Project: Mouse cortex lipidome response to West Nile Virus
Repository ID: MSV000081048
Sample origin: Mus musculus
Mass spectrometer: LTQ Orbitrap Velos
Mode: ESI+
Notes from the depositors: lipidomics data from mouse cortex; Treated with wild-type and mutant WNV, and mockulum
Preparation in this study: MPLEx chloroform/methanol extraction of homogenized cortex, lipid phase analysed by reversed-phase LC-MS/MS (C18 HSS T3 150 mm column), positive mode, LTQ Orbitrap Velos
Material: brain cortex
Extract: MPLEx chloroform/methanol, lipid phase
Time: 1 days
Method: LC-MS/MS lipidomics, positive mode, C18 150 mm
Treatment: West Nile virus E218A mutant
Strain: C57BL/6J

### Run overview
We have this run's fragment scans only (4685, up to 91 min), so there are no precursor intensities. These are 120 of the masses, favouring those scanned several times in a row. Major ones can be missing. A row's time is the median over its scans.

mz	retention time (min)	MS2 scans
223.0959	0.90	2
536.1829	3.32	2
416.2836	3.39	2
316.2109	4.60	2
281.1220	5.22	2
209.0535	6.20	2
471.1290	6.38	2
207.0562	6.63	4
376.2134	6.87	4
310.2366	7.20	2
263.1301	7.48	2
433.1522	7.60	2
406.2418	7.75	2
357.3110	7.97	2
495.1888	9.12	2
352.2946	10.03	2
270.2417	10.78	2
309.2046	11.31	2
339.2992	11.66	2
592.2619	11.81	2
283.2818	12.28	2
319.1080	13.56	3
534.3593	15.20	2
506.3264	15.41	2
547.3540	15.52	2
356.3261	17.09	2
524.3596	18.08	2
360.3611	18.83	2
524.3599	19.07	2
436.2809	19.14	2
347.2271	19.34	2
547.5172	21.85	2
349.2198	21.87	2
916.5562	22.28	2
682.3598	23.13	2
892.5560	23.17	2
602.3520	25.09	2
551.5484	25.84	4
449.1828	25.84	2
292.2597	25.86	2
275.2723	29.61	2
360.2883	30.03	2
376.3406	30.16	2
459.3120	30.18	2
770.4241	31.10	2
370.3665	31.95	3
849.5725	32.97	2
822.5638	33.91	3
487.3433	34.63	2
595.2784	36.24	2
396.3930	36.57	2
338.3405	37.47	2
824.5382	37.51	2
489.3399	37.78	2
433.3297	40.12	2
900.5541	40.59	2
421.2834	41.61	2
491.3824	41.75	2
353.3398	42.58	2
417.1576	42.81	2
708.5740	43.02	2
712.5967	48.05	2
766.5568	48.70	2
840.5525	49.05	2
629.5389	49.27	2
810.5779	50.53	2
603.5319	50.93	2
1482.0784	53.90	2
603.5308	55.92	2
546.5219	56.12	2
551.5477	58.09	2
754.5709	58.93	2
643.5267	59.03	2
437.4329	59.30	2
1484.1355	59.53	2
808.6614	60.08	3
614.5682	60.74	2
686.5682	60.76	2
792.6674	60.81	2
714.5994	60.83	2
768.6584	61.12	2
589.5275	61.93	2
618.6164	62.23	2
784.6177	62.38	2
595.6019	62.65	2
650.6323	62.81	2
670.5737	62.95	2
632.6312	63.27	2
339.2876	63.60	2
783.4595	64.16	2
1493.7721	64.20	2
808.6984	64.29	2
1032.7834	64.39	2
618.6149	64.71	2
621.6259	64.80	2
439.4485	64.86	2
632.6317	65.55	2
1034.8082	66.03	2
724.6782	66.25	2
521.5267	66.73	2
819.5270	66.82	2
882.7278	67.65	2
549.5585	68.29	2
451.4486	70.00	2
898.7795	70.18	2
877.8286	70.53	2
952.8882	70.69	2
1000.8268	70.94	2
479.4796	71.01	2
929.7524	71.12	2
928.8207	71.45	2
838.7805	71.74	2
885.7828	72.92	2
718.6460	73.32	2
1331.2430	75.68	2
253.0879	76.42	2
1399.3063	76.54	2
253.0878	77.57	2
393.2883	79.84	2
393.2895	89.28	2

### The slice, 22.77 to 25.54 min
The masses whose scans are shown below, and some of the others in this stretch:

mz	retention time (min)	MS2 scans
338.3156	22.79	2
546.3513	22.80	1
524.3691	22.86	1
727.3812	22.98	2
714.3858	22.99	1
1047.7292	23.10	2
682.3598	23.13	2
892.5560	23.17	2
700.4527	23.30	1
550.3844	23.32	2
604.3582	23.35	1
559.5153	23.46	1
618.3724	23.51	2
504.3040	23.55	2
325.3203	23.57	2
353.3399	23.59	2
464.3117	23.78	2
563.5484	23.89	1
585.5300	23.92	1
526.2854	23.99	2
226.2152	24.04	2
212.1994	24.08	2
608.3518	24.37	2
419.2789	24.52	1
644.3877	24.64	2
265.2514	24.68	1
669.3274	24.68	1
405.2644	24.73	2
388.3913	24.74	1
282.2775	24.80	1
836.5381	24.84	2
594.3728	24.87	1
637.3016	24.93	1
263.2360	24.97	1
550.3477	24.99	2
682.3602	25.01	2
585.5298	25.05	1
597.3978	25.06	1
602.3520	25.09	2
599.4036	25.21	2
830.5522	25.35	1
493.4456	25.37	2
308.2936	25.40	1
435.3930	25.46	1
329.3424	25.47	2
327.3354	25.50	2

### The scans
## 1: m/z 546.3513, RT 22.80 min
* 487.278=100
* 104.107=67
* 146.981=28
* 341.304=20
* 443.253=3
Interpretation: LPC 18:0, C26H54NO7P, [M+Na]+ (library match). Branching and the place of the chain on the backbone are not determined. Compound class: lysophosphatidylcholine.

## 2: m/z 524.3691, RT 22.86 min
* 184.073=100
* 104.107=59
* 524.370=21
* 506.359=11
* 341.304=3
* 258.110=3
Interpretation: Elutes with scan 1, and the two masses fit one molecule, C26H54NO7P, as [M+Na]+ there and [M+H]+ here. [M+H]+ of LPC 18:0, C26H54NO7P (rule-based lipid annotation).

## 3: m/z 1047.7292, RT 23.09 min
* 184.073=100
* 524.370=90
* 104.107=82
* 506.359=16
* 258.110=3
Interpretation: Ion formula C52H109N2O14P2+; adduct and structure open. Class: Glycerophospholipids.

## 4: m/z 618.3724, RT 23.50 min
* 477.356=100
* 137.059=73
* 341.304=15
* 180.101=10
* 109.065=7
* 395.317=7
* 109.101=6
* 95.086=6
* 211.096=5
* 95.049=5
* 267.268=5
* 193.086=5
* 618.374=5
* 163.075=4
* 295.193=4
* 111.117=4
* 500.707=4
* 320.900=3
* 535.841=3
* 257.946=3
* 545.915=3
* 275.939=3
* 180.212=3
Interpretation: Ion formula C31H57NO9P+; adduct and structure open. Class: Glycerophospholipids.

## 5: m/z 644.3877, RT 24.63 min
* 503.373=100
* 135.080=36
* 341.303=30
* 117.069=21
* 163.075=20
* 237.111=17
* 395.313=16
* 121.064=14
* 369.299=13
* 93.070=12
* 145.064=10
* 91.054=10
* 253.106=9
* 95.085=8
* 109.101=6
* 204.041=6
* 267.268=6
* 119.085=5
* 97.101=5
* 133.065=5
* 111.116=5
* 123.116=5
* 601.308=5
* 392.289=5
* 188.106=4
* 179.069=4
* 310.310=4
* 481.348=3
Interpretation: Ion formula probably C33H59NO9P+. Class: Glycerophospholipids.

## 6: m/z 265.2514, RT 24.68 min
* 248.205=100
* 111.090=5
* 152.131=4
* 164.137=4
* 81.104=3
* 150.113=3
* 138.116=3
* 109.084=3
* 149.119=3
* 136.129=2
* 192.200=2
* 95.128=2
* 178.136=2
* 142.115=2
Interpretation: Ion formula C18H33O+; adduct and structure open. A better scan would help confirm this. Much of the strong signal is not assigned to this ion.

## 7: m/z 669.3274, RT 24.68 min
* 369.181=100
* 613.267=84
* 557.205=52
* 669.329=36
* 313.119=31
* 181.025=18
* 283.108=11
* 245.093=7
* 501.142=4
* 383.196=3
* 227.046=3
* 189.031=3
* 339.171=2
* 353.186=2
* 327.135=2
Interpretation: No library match. Formula candidates: C41H46N2NaO5+, score 0.26. Mass differences fit C4H8 to 613.267.

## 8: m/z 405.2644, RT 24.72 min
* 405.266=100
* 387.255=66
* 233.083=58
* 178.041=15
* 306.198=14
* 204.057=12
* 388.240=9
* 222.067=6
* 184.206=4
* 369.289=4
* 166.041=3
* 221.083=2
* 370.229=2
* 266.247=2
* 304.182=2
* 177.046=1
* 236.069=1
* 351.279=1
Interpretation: Ion formula probably C24H38ClN2O+.

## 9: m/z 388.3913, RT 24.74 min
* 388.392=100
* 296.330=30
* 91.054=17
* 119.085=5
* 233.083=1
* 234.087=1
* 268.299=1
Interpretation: N-Benzyldimethylstearyl ammonium, CCCCCCCCCCCCCCCCCC[N+](C)(C)Cc1ccccc1 or a close isomer (C27H50N, [M]+). Class: Benzene and substituted derivatives.

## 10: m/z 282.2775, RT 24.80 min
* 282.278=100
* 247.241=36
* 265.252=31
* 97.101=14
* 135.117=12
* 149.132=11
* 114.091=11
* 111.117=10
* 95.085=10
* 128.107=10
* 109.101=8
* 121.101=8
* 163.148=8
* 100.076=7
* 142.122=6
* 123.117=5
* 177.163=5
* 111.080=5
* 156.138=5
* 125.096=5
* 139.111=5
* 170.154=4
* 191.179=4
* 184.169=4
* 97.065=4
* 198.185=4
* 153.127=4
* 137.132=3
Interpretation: Tentatively the lipid FA 18:1 amide (C18H35NO, [M+H]+).

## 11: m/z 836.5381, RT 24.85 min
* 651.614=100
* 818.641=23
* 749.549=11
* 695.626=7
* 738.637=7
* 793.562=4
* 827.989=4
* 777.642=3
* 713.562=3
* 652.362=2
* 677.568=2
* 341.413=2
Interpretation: Ion formula C46H79NO10P+; adduct and structure open. A better scan would help confirm this.

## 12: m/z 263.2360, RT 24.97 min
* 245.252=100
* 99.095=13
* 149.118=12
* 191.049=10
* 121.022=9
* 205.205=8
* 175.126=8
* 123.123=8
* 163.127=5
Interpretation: Ion formula C18H31O+; adduct and structure open. A better scan would help confirm this. Much of the strong signal is not assigned to this ion.

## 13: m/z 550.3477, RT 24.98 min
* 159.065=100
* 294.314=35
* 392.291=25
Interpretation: [M+H]+ of C27H52NO8P; a weak lead is CCCCCCCCCCCCC=COCC(COP(=O)(O)OCCNC(=O)CCCCC)OC(C)=O or something close to it. Class: Glycerophospholipids.

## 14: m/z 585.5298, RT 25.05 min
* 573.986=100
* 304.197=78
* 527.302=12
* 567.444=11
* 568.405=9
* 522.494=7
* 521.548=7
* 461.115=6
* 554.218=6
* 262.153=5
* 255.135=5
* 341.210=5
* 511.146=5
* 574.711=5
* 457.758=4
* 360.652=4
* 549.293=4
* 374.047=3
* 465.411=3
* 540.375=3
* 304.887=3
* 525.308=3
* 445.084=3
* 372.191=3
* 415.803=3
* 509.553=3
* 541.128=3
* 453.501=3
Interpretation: Ion formula probably C36H70N2NaO2+. This ion alone may not settle the call. Much of the strong signal is not assigned to this ion.

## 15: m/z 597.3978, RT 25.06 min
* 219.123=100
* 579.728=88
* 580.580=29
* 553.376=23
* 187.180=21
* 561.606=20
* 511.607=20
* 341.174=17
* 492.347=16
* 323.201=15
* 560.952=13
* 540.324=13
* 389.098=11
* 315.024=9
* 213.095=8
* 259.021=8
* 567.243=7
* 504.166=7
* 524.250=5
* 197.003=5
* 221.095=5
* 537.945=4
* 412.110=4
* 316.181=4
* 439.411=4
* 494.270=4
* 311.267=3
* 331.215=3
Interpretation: Ion formula C34H53N4O5+; adduct and structure open. This ion alone may not settle the call.

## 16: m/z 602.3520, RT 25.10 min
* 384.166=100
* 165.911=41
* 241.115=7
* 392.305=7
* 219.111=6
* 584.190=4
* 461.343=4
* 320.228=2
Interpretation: Likely Cn1c(=O)n(Cc2cc(C(C)(C)C)c(O)c(C(C)(C)C)c2)c(=O)n(Cc2cc(C(C)(C)C)c(O)c(C(C)(C)C)c2)c1=O (C34H49N3O5, [M+Na]+). Class: Benzene and substituted derivatives. A better scan would help confirm this.
Chance of each structure for C34H49N3O5 [M+Na]+: Cn1c(=O)n(Cc2cc(C(C)(C)C)c(O)c(C(C)(C)C)c2)c(=O)n(Cc2cc(C(C)(C)C)c(O)c(C(C)(C)C)c2)c1=O: 0.73 | something else: 0.27

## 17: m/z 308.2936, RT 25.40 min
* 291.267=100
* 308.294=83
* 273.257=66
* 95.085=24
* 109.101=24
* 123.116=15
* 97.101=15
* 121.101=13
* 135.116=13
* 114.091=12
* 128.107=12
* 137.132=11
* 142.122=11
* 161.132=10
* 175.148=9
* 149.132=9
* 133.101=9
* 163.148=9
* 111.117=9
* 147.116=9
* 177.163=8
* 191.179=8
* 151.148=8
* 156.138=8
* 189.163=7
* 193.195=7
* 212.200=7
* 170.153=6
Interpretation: Probably FA 20:2 amide, C20H37NO, as [M+H]+.

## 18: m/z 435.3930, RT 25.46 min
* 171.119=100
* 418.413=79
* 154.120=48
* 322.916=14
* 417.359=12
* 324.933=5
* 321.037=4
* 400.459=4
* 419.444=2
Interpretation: Ion formula probably C27H51N2O2+. A better scan would help confirm this. Much of the strong signal is not assigned to this ion.

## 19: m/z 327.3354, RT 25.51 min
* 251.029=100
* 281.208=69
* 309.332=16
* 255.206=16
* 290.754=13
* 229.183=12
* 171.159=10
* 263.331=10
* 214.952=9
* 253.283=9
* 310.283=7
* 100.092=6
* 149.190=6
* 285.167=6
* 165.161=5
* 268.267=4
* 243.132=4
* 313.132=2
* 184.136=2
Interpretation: Ion formula C20H43N2O+; adduct and structure open. A better scan would help confirm this. Much of the strong signal is not assigned to this ion.

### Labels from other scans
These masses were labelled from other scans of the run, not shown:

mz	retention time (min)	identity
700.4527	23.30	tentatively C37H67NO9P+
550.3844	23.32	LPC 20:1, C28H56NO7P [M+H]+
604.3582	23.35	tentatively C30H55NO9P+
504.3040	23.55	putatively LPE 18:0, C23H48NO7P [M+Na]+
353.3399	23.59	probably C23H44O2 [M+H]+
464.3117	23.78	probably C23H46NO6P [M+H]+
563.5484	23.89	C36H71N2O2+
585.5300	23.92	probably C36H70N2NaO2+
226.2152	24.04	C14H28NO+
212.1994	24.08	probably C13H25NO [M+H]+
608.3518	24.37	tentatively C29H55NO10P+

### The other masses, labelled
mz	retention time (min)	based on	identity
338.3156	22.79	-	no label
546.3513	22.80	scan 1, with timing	probably [M+Na]+ of the molecule that gives 524.3691 (LPC 18:0)
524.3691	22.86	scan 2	LPC 18:0, C26H54NO7P [M+H]+
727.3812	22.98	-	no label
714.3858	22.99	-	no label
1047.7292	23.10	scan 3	C52H109N2O14P2+
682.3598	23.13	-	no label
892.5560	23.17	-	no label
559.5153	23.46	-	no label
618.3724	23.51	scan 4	C31H57NO9P+
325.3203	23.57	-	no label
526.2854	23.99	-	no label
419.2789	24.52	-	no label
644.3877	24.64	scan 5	tentatively C33H59NO9P+
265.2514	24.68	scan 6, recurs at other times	probably C18H33O+ (the spectrum may be mixed) (perhaps background, or a peak's tail)
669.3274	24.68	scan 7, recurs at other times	no label (perhaps background, or a peak's tail)
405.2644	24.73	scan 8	tentatively C24H38ClN2O+
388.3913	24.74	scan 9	N-Benzyldimethylstearyl ammonium or an isomer, C27H50N [M]+, usually a lab contaminant
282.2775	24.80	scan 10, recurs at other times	tentatively FA 18:1 amide, C18H35NO [M+H]+, usually a lab contaminant (perhaps background, or a peak's tail)
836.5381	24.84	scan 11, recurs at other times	probably C46H79NO10P+ (perhaps background, or a peak's tail)
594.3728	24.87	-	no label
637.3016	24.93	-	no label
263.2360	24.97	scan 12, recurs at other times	probably C18H31O+ (the spectrum may be mixed) (perhaps background, or a peak's tail)
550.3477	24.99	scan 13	tentatively CCCCCCCCCCCCC=COCC(COP(=O)(O)OCCNC(=O)CCCCC)OC(C)=O or an isomer, C27H52NO8P [M+H]+
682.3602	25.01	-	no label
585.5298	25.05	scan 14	tentatively C36H70N2NaO2+ (the spectrum may be mixed)
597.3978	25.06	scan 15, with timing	probably [M+NH4]+ of the molecule that gives 602.3520 (C34H49N3O5), usually a lab contaminant
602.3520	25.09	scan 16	likely Cn1c(=O)n(Cc2cc(C(C)(C)C)c(O)c(C(C)(C)C)c2)c(=O)n(Cc2cc(C(C)(C)C)c(O)c(C(C)(C)C)c2)c1=O, C34H49N3O5 [M+Na]+, usually a lab contaminant
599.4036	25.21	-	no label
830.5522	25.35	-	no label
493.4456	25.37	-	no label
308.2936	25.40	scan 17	likely FA 20:2 amide, C20H37NO [M+H]+
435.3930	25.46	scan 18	tentatively C27H51N2O2+ (the spectrum may be mixed)
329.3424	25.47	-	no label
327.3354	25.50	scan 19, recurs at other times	probably C20H43N2O+ (the spectrum may be mixed) (perhaps background, or a peak's tail)

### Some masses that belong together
- At 22.86 min, 2 masses probably come from one molecule, LPC 18:0 (C26H54NO7P): 524.3691 [M+H]+ and 546.3513 [M+Na]+.
- At 25.09 min, 2 masses probably come from one molecule, likely Cn1c(=O)n(Cc2cc(C(C)(C)C)c(O)c(C(C)(C)C)c2)c(=O)n(Cc2cc(C(C)(C)C)c(O)c(C(C)(C)C)c2)c1=O (C34H49N3O5), usually a lab contaminant: 602.3520 [M+Na]+ and 597.3978 [M+NH4]+.